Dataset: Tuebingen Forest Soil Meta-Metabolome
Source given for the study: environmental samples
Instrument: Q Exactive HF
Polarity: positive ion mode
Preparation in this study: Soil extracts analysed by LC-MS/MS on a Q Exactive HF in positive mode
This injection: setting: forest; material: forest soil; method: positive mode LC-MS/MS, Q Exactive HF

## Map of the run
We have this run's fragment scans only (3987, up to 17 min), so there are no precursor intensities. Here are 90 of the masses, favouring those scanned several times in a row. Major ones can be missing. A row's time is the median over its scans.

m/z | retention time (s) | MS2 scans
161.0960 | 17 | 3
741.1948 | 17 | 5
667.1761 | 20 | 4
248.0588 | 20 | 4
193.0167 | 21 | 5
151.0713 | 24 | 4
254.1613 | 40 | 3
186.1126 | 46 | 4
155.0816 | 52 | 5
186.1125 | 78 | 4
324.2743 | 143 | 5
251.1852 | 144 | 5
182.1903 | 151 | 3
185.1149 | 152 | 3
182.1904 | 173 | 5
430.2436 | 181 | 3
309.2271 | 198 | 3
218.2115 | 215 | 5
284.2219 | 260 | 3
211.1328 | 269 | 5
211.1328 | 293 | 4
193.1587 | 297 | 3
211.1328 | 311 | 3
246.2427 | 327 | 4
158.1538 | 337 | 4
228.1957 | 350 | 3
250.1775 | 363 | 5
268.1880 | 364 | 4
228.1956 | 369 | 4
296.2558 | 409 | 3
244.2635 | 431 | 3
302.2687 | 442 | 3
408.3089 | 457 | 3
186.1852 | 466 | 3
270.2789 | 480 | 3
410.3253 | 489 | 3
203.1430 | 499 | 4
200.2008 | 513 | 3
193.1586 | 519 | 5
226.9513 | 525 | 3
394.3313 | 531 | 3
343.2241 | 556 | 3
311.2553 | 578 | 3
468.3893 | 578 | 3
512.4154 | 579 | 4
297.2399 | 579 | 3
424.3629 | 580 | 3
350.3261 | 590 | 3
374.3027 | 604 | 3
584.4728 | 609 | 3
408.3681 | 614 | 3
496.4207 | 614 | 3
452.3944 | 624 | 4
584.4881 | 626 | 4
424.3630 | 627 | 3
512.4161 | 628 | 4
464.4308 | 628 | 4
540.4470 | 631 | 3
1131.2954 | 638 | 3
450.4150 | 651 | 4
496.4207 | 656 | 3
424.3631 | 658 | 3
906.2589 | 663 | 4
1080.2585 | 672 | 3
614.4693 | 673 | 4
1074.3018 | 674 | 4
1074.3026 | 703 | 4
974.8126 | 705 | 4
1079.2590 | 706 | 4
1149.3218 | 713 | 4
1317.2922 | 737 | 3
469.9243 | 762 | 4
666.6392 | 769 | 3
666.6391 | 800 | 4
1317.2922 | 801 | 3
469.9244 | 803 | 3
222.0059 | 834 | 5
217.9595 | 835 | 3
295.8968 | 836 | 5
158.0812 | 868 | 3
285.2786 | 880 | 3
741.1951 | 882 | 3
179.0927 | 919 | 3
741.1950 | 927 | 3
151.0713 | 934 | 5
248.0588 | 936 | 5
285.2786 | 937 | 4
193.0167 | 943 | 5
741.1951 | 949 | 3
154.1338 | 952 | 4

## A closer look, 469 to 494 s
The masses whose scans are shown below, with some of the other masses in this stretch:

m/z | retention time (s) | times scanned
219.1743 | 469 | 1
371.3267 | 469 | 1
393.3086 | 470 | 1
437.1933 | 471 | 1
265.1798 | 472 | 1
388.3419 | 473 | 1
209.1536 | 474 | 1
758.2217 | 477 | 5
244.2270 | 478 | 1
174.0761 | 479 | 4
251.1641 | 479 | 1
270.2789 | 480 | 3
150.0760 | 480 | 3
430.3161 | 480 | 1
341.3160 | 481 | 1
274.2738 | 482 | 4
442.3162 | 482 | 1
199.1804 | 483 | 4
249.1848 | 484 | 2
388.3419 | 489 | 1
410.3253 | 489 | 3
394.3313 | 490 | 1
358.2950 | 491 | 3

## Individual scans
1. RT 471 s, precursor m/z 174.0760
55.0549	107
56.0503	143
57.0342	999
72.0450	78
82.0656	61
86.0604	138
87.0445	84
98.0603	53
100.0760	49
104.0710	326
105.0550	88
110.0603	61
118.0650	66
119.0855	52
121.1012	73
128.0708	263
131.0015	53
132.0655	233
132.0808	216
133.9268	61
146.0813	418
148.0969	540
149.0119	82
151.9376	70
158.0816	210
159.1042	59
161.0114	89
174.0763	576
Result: Ion formula C7H12NO4+; adduct and structure open.
Assigned peaks:
  55.0549: C4H7+ (C3H5NO4 lost)
  56.0503: C3H6N+ (C4H6O4 lost)
  57.0342: C3H5O+ (C4H7NO3 lost)
  72.0450: C3H6NO+ (C4H6O3 lost)
  82.0656: C5H8N+ (C2H4O4 lost)
  86.0604: C4H8NO+ (C3H4O3 lost)
  87.0445: C4H7O2+ (C3H5NO2 lost)
  98.0603: C5H8NO+ (C2H4O3 lost)
  100.0760: C5H10NO+ (C2H2O3 lost)
  104.0710: C4H10NO2+ (C3H2O2 lost)
  105.0550: C4H9O3+ (C3H3NO lost)
  110.0603: C6H8NO+ (CH2O2 + H2O lost)
  128.0708: C6H10NO2+ (CH2O2 lost)
  132.0655: C5H10NO3+ (C2H2O lost)
  146.0813: C6H12NO3+ (CO lost)
  174.0763: C7H12NO4+ precursor

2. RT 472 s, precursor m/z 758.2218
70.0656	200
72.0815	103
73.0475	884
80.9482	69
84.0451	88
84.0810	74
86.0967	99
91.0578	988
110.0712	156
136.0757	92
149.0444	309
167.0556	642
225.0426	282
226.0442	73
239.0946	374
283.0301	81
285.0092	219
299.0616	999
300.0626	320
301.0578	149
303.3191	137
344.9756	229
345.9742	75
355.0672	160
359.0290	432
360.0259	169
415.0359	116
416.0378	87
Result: Reads as siloxane background ion.

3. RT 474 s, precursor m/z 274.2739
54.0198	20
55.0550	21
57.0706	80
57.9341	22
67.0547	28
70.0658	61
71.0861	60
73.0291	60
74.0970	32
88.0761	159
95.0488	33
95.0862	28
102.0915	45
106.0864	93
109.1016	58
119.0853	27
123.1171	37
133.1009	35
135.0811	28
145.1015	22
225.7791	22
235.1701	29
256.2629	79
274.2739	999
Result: Ion formula C16H36NO2+; adduct and structure open. Class: Fatty Acyls.
Assigned peaks:
  55.0550: C4H7+
  57.0706: C4H9+
  67.0547: C5H7+
  71.0861: C5H11+
  73.0291: C3H5O2+
  95.0862: C7H11+
  109.1016: C8H13+
  123.1171: C9H15+
  274.2739: C16H36NO2+ precursor

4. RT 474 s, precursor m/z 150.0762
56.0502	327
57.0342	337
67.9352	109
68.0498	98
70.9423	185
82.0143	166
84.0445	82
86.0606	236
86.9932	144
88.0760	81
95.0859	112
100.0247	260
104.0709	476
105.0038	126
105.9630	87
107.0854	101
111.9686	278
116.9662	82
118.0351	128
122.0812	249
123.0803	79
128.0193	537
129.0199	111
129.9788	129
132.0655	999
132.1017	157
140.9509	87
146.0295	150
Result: Likely formula C5H11NO4 ([M+H]+, ion C5H12NO4+).
Assigned peaks:
  56.0502: C3H6N+ (C2H6O4 lost)
  57.0342: C3H5O+ (C2H7NO3 lost)
  68.0498: C4H6N+
  84.0445: C4H6NO+
  86.0606: C4H8NO+ (CH2O2 + H2O lost)
  88.0760: C4H10NO+ (CH2O3 lost)
  104.0709: C4H10NO2+ (CH2O2 lost)
  122.0812: C4H12NO3+ (CO lost)
  132.0655: C5H10NO3+ (H2O lost)

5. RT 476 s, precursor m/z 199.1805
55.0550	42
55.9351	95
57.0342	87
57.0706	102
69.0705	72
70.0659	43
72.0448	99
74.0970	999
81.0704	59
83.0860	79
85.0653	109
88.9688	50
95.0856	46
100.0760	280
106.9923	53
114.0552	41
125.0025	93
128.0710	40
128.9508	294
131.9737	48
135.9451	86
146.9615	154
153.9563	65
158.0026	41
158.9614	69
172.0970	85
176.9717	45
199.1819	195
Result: Likely formula C11H22N2O ([M+H]+, ion C11H23N2O+). Class: Organic carbonic acids and derivatives.
Candidates for C11H22N2O [M+H]+, with the chance of each:
  3-cyclohexyl-1,1-diethylurea, CCN(CC)C(=O)NC1CCCCC1: 0.45
  not listed: 0.55
Assigned peaks:
  55.0550: C4H7+ (C7H16N2O lost)
  57.0342: C3H5O+ (C8H18N2 lost)
  57.0706: C4H9+ (C7H14N2O lost)
  69.0705: C5H9+ (C6H14N2O lost)
  70.0659: C4H8N+ (C7H15NO lost)
  72.0448: C3H6NO+ (C8H17N lost)
  74.0970: C4H12N+ (C7H11NO lost)
  81.0704: C6H9+ (C5H14N2O lost)
  83.0860: C6H11+ (C5H12N2O lost)
  85.0653: C5H9O+ (C6H14N2 lost)
  95.0856: C7H11+ (C4H12N2O lost)
  100.0760: C5H10NO+ (C6H13N lost)
  199.1819: C11H23N2O+ precursor

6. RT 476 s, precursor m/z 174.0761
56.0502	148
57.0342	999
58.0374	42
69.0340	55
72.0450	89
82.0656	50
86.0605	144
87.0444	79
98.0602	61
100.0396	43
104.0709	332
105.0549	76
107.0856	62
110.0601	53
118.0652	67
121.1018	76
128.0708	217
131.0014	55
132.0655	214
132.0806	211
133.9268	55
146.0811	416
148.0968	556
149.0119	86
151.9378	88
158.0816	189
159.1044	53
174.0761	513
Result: Ion formula C7H12NO4+; adduct and structure open.
Assigned peaks:
  56.0502: C3H6N+ (C4H6O4 lost)
  57.0342: C3H5O+ (C4H7NO3 lost)
  69.0340: C4H5O+ (C3H7NO3 lost)
  72.0450: C3H6NO+ (C4H6O3 lost)
  82.0656: C5H8N+ (C2H4O4 lost)
  86.0605: C4H8NO+ (C3H4O3 lost)
  87.0444: C4H7O2+ (C3H5NO2 lost)
  98.0602: C5H8NO+ (C2H4O3 lost)
  100.0396: C4H6NO2+ (C3H6O2 lost)
  104.0709: C4H10NO2+ (C3H2O2 lost)
  105.0549: C4H9O3+ (C3H3NO lost)
  110.0601: C6H8NO+ (CH2O2 + H2O lost)
  128.0708: C6H10NO2+ (CH2O2 lost)
  132.0655: C5H10NO3+ (C2H2O lost)
  146.0811: C6H12NO3+ (CO lost)
  174.0761: C7H12NO4+ precursor

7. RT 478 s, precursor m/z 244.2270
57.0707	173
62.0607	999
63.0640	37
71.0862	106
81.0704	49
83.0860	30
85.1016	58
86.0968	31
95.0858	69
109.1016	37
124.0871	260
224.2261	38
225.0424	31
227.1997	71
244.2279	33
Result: N-acylethanolamine; NAE 12:0; C14H29NO2; [M+H]+. The spectrum gives chain length, not branching or attachment site.
Assigned peaks:
  57.0707: C4H9+ (C10H21NO2 lost)
  62.0607: C2H8NO+ (C12H22O lost)
  71.0862: C5H11+ (C9H19NO2 lost)
  81.0704: C6H9+
  85.1016: C6H13+ (C8H17NO2 lost)
  95.0858: C7H11+
  244.2279: C14H30NO2+ precursor

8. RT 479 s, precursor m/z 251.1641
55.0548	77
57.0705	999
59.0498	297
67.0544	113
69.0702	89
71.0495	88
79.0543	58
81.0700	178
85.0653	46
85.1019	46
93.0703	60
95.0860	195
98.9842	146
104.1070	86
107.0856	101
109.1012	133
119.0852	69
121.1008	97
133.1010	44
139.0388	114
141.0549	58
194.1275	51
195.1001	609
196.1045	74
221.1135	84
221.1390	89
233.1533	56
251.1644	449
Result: Likely formula C15H22O3 ([M+H]+, ion C15H23O3+).
Candidates for C15H22O3 [M+H]+, with the chance of each:
  3,5-Di-Tert-Butyl-4-Hydroxybenzoic Acid, CC(C)(C)c1cc(C(=O)O)cc(C(C)(C)C)c1O: 0.15
  not listed: 0.85
Assigned peaks:
  55.0548: C4H7+ (C11H16O3 lost)
  57.0705: C4H9+ (C11H14O3 lost)
  59.0498: C3H7O+ (C12H16O2 lost)
  67.0544: C5H7+ (C10H16O3 lost)
  69.0702: C5H9+ (C10H14O3 lost)
  71.0495: C4H7O+ (C11H16O2 lost)
  79.0543: C6H7+ (C9H16O3 lost)
  81.0700: C6H9+ (C9H14O3 lost)
  85.0653: C5H9O+ (C10H14O2 lost)
  85.1019: C6H13+ (C9H10O3 lost)
  93.0703: C7H9+ (C8H14O3 lost)
  95.0860: C7H11+ (C8H12O3 lost)
  107.0856: C8H11+ (C7H12O3 lost)
  109.1012: C8H13+ (C7H10O3 lost)
  119.0852: C9H11+ (C6H12O3 lost)
  121.1008: C9H13+ (C6H10O3 lost)
  133.1010: C10H13+ (C5H10O3 lost)
  139.0388: C7H7O3+ (C8H16 lost)
  141.0549: C7H9O3+ (C8H14 lost)
  233.1533: C15H21O2+ (H2O lost)
  251.1644: C15H23O3+ precursor

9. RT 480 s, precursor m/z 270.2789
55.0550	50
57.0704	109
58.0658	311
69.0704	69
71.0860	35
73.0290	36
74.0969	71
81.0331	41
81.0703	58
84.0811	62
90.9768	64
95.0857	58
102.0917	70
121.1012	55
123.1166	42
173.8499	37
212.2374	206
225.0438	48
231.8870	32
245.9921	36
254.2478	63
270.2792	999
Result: Ion formula C17H36NO+; adduct and structure open.
Assigned peaks:
  55.0550: C4H7+
  57.0704: C4H9+
  58.0658: C3H8N+
  69.0704: C5H9+
  71.0860: C5H11+ (C12H25NO lost)
  74.0969: C4H12N+ (C13H24O lost)
  81.0703: C6H9+
  84.0811: C5H10N+ (C12H26O lost)
  95.0857: C7H11+
  102.0917: C5H12NO+ (C12H24 lost)
  121.1012: C9H13+
  123.1166: C9H15+
  212.2374: C14H30N+ (C3H6O lost)
  254.2478: C16H32NO+ (CH4 lost)
  270.2792: C17H36NO+ precursor

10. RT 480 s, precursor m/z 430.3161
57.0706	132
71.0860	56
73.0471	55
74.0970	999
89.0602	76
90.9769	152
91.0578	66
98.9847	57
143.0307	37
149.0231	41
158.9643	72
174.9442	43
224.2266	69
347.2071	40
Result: Ion formula probably C23H44NO6+. Another ion of the same compound would help confirm this.
Assigned peaks:
  57.0706: C4H9+
  71.0860: C5H11+
  74.0970: C4H12N+
  149.0231: C8H5O3+

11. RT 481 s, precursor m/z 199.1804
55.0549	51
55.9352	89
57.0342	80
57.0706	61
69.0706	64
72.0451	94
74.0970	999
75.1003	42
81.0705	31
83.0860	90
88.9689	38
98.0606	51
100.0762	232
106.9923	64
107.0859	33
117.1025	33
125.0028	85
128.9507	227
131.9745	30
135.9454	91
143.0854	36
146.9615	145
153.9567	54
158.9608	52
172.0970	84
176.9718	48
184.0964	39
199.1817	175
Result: Likely formula C11H22N2O ([M+H]+, ion C11H23N2O+). Class: Organic carbonic acids and derivatives.
Candidates for C11H22N2O [M+H]+, with the chance of each:
  3-cyclohexyl-1,1-diethylurea, CCN(CC)C(=O)NC1CCCCC1: 0.45
  not listed: 0.55
Assigned peaks:
  55.0549: C4H7+ (C7H16N2O lost)
  57.0342: C3H5O+ (C8H18N2 lost)
  57.0706: C4H9+ (C7H14N2O lost)
  69.0706: C5H9+ (C6H14N2O lost)
  72.0451: C3H6NO+ (C8H17N lost)
  74.0970: C4H12N+ (C7H11NO lost)
  83.0860: C6H11+ (C5H12N2O lost)
  98.0606: C5H8NO+ (C6H15N lost)
  100.0762: C5H10NO+ (C6H13N lost)
  199.1817: C11H23N2O+ precursor

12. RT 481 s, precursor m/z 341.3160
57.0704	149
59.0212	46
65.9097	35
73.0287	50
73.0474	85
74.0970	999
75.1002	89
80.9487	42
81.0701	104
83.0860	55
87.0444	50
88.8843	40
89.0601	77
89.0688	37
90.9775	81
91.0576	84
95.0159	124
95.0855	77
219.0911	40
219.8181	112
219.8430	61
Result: Ion formula probably C20H41N2O2+.
Assigned peaks:
  57.0704: C4H9+
  73.0287: C3H5O2+
  74.0970: C4H12N+
  81.0701: C6H9+
  83.0860: C6H11+
  87.0444: C4H7O2+
  95.0855: C7H11+

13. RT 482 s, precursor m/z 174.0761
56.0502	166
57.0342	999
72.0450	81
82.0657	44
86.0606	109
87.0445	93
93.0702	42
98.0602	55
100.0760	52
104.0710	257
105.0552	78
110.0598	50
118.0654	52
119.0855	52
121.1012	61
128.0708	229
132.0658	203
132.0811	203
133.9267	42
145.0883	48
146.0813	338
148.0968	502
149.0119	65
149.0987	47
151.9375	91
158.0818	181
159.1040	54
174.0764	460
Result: Ion formula C7H12NO4+; adduct and structure open.
Assigned peaks:
  56.0502: C3H6N+ (C4H6O4 lost)
  57.0342: C3H5O+ (C4H7NO3 lost)
  72.0450: C3H6NO+ (C4H6O3 lost)
  82.0657: C5H8N+ (C2H4O4 lost)
  86.0606: C4H8NO+ (C3H4O3 lost)
  87.0445: C4H7O2+ (C3H5NO2 lost)
  98.0602: C5H8NO+ (C2H4O3 lost)
  100.0760: C5H10NO+ (C2H2O3 lost)
  104.0710: C4H10NO2+ (C3H2O2 lost)
  105.0552: C4H9O3+ (C3H3NO lost)
  110.0598: C6H8NO+ (CH2O2 + H2O lost)
  128.0708: C6H10NO2+ (CH2O2 lost)
  132.0658: C5H10NO3+ (C2H2O lost)
  146.0813: C6H12NO3+ (CO lost)
  174.0764: C7H12NO4+ precursor

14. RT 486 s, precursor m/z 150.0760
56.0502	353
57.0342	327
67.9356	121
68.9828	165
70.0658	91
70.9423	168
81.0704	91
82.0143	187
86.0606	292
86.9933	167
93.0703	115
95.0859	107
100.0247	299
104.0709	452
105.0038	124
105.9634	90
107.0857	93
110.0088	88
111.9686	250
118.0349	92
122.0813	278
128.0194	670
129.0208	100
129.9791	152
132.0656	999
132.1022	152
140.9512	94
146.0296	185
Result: Likely formula C5H11NO4 ([M+H]+, ion C5H12NO4+).
Assigned peaks:
  56.0502: C3H6N+ (C2H6O4 lost)
  57.0342: C3H5O+ (C2H7NO3 lost)
  70.0658: C4H8N+ (CH4O4 lost)
  86.0606: C4H8NO+ (CH2O2 + H2O lost)
  104.0709: C4H10NO2+ (CH2O2 lost)
  122.0813: C4H12NO3+ (CO lost)
  132.0656: C5H10NO3+ (H2O lost)

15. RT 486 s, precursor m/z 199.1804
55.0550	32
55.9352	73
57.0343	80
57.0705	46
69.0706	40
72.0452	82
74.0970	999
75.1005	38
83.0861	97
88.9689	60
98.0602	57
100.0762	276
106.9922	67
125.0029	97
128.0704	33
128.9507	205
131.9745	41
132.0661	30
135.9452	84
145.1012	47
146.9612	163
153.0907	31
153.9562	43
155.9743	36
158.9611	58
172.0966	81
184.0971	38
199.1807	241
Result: Likely formula C11H22N2O ([M+H]+, ion C11H23N2O+). Class: Organic carbonic acids and derivatives.
Candidates for C11H22N2O [M+H]+, with the chance of each:
  3-cyclohexyl-1,1-diethylurea, CCN(CC)C(=O)NC1CCCCC1: 0.45
  not listed: 0.55
Assigned peaks:
  57.0343: C3H5O+ (C8H18N2 lost)
  57.0705: C4H9+ (C7H14N2O lost)
  72.0452: C3H6NO+ (C8H17N lost)
  74.0970: C4H12N+ (C7H11NO lost)
  83.0861: C6H11+ (C5H12N2O lost)
  98.0602: C5H8NO+ (C6H15N lost)
  100.0762: C5H10NO+ (C6H13N lost)
  199.1807: C11H23N2O+ precursor

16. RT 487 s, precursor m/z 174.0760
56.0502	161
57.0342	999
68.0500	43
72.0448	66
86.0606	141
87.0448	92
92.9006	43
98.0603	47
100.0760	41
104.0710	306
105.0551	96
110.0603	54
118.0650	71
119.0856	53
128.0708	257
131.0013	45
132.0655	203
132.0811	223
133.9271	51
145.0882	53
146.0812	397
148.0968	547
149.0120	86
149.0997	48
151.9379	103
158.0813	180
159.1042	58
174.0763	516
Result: Ion formula C7H12NO4+; adduct and structure open.
Assigned peaks:
  56.0502: C3H6N+ (C4H6O4 lost)
  57.0342: C3H5O+ (C4H7NO3 lost)
  68.0500: C4H6N+ (C3H6O4 lost)
  72.0448: C3H6NO+ (C4H6O3 lost)
  86.0606: C4H8NO+ (C3H4O3 lost)
  87.0448: C4H7O2+ (C3H5NO2 lost)
  98.0603: C5H8NO+ (C2H4O3 lost)
  100.0760: C5H10NO+ (C2H2O3 lost)
  104.0710: C4H10NO2+ (C3H2O2 lost)
  105.0551: C4H9O3+ (C3H3NO lost)
  110.0603: C6H8NO+ (CH2O2 + H2O lost)
  128.0708: C6H10NO2+ (CH2O2 lost)
  132.0655: C5H10NO3+ (C2H2O lost)
  146.0812: C6H12NO3+ (CO lost)
  174.0763: C7H12NO4+ precursor

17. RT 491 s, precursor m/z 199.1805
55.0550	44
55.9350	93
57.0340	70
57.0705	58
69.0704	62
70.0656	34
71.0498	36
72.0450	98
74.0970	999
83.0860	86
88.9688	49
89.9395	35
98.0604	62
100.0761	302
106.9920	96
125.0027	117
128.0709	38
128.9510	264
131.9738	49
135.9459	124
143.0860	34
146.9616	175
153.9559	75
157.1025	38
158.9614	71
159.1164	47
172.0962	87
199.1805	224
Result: Likely formula C11H22N2O ([M+H]+, ion C11H23N2O+). Class: Organic carbonic acids and derivatives.
Candidates for C11H22N2O [M+H]+, with the chance of each:
  3-cyclohexyl-1,1-diethylurea, CCN(CC)C(=O)NC1CCCCC1: 0.45
  not listed: 0.55
Assigned peaks:
  55.0550: C4H7+ (C7H16N2O lost)
  57.0340: C3H5O+ (C8H18N2 lost)
  57.0705: C4H9+ (C7H14N2O lost)
  69.0704: C5H9+ (C6H14N2O lost)
  72.0450: C3H6NO+ (C8H17N lost)
  74.0970: C4H12N+ (C7H11NO lost)
  83.0860: C6H11+ (C5H12N2O lost)
  98.0604: C5H8NO+ (C6H15N lost)
  100.0761: C5H10NO+ (C6H13N lost)
  199.1805: C11H23N2O+ precursor

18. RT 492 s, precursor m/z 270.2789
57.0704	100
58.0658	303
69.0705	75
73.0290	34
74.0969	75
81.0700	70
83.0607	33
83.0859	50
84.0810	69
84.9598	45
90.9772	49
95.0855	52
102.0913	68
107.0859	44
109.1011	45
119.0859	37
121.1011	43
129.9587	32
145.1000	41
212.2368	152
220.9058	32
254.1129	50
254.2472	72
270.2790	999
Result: Ion formula C17H36NO+; adduct and structure open.
Candidates for C17H32O [M+NH4]+, with the chance of each:
  heptadec-9-en-2-one, CCCCCCCC=CCCCCCCC(C)=O: 0.11
  not listed: 0.89
Assigned peaks:
  57.0704: C4H9+
  58.0658: C3H8N+
  69.0705: C5H9+
  74.0969: C4H12N+ (C13H24O lost)
  81.0700: C6H9+
  83.0859: C6H11+ (C11H25NO lost)
  84.0810: C5H10N+ (C12H26O lost)
  95.0855: C7H11+
  102.0913: C5H12NO+ (C12H24 lost)
  107.0859: C8H11+
  109.1011: C8H13+
  121.1011: C9H13+
  270.2790: C17H36NO+ precursor

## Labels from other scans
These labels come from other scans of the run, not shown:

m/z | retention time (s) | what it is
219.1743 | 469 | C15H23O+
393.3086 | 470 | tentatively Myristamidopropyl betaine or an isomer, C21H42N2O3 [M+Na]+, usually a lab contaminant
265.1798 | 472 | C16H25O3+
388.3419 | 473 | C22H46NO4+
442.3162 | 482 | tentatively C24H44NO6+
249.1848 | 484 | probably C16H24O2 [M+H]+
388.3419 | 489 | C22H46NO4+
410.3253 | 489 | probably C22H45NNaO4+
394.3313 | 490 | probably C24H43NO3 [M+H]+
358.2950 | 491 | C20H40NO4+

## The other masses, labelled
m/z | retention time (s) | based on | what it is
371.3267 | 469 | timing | probably [M+H]+ of the molecule that gives 393.3086 (tentatively Myristamidopropyl betaine or an isomer), usually a lab contaminant
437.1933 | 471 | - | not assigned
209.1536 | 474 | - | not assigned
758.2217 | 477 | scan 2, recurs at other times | probably a siloxane background ion (perhaps background, or a peak's tail)
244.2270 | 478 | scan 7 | NAE 12:0, C14H29NO2 [M+H]+
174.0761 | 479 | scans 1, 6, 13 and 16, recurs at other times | C7H12NO4+ (perhaps background, or a peak's tail)
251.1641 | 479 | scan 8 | probably C15H22O3 [M+H]+
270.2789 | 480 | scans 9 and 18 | C17H36NO+
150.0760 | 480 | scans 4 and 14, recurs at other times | probably C5H11NO4 [M+H]+ (perhaps background, or a peak's tail)
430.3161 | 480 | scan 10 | tentatively C23H44NO6+
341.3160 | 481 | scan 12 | tentatively C20H41N2O2+
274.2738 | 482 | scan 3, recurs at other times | C16H36NO2+ (perhaps background, or a peak's tail)
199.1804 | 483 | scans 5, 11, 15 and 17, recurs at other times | probably C11H22N2O [M+H]+ (perhaps background, or a peak's tail)

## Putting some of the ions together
- At 470 s, 2 masses probably come from one molecule, tentatively Myristamidopropyl betaine or an isomer (C21H42N2O3), usually a lab contaminant: 393.3086 [M+Na]+ and 371.3267 [M+H]+.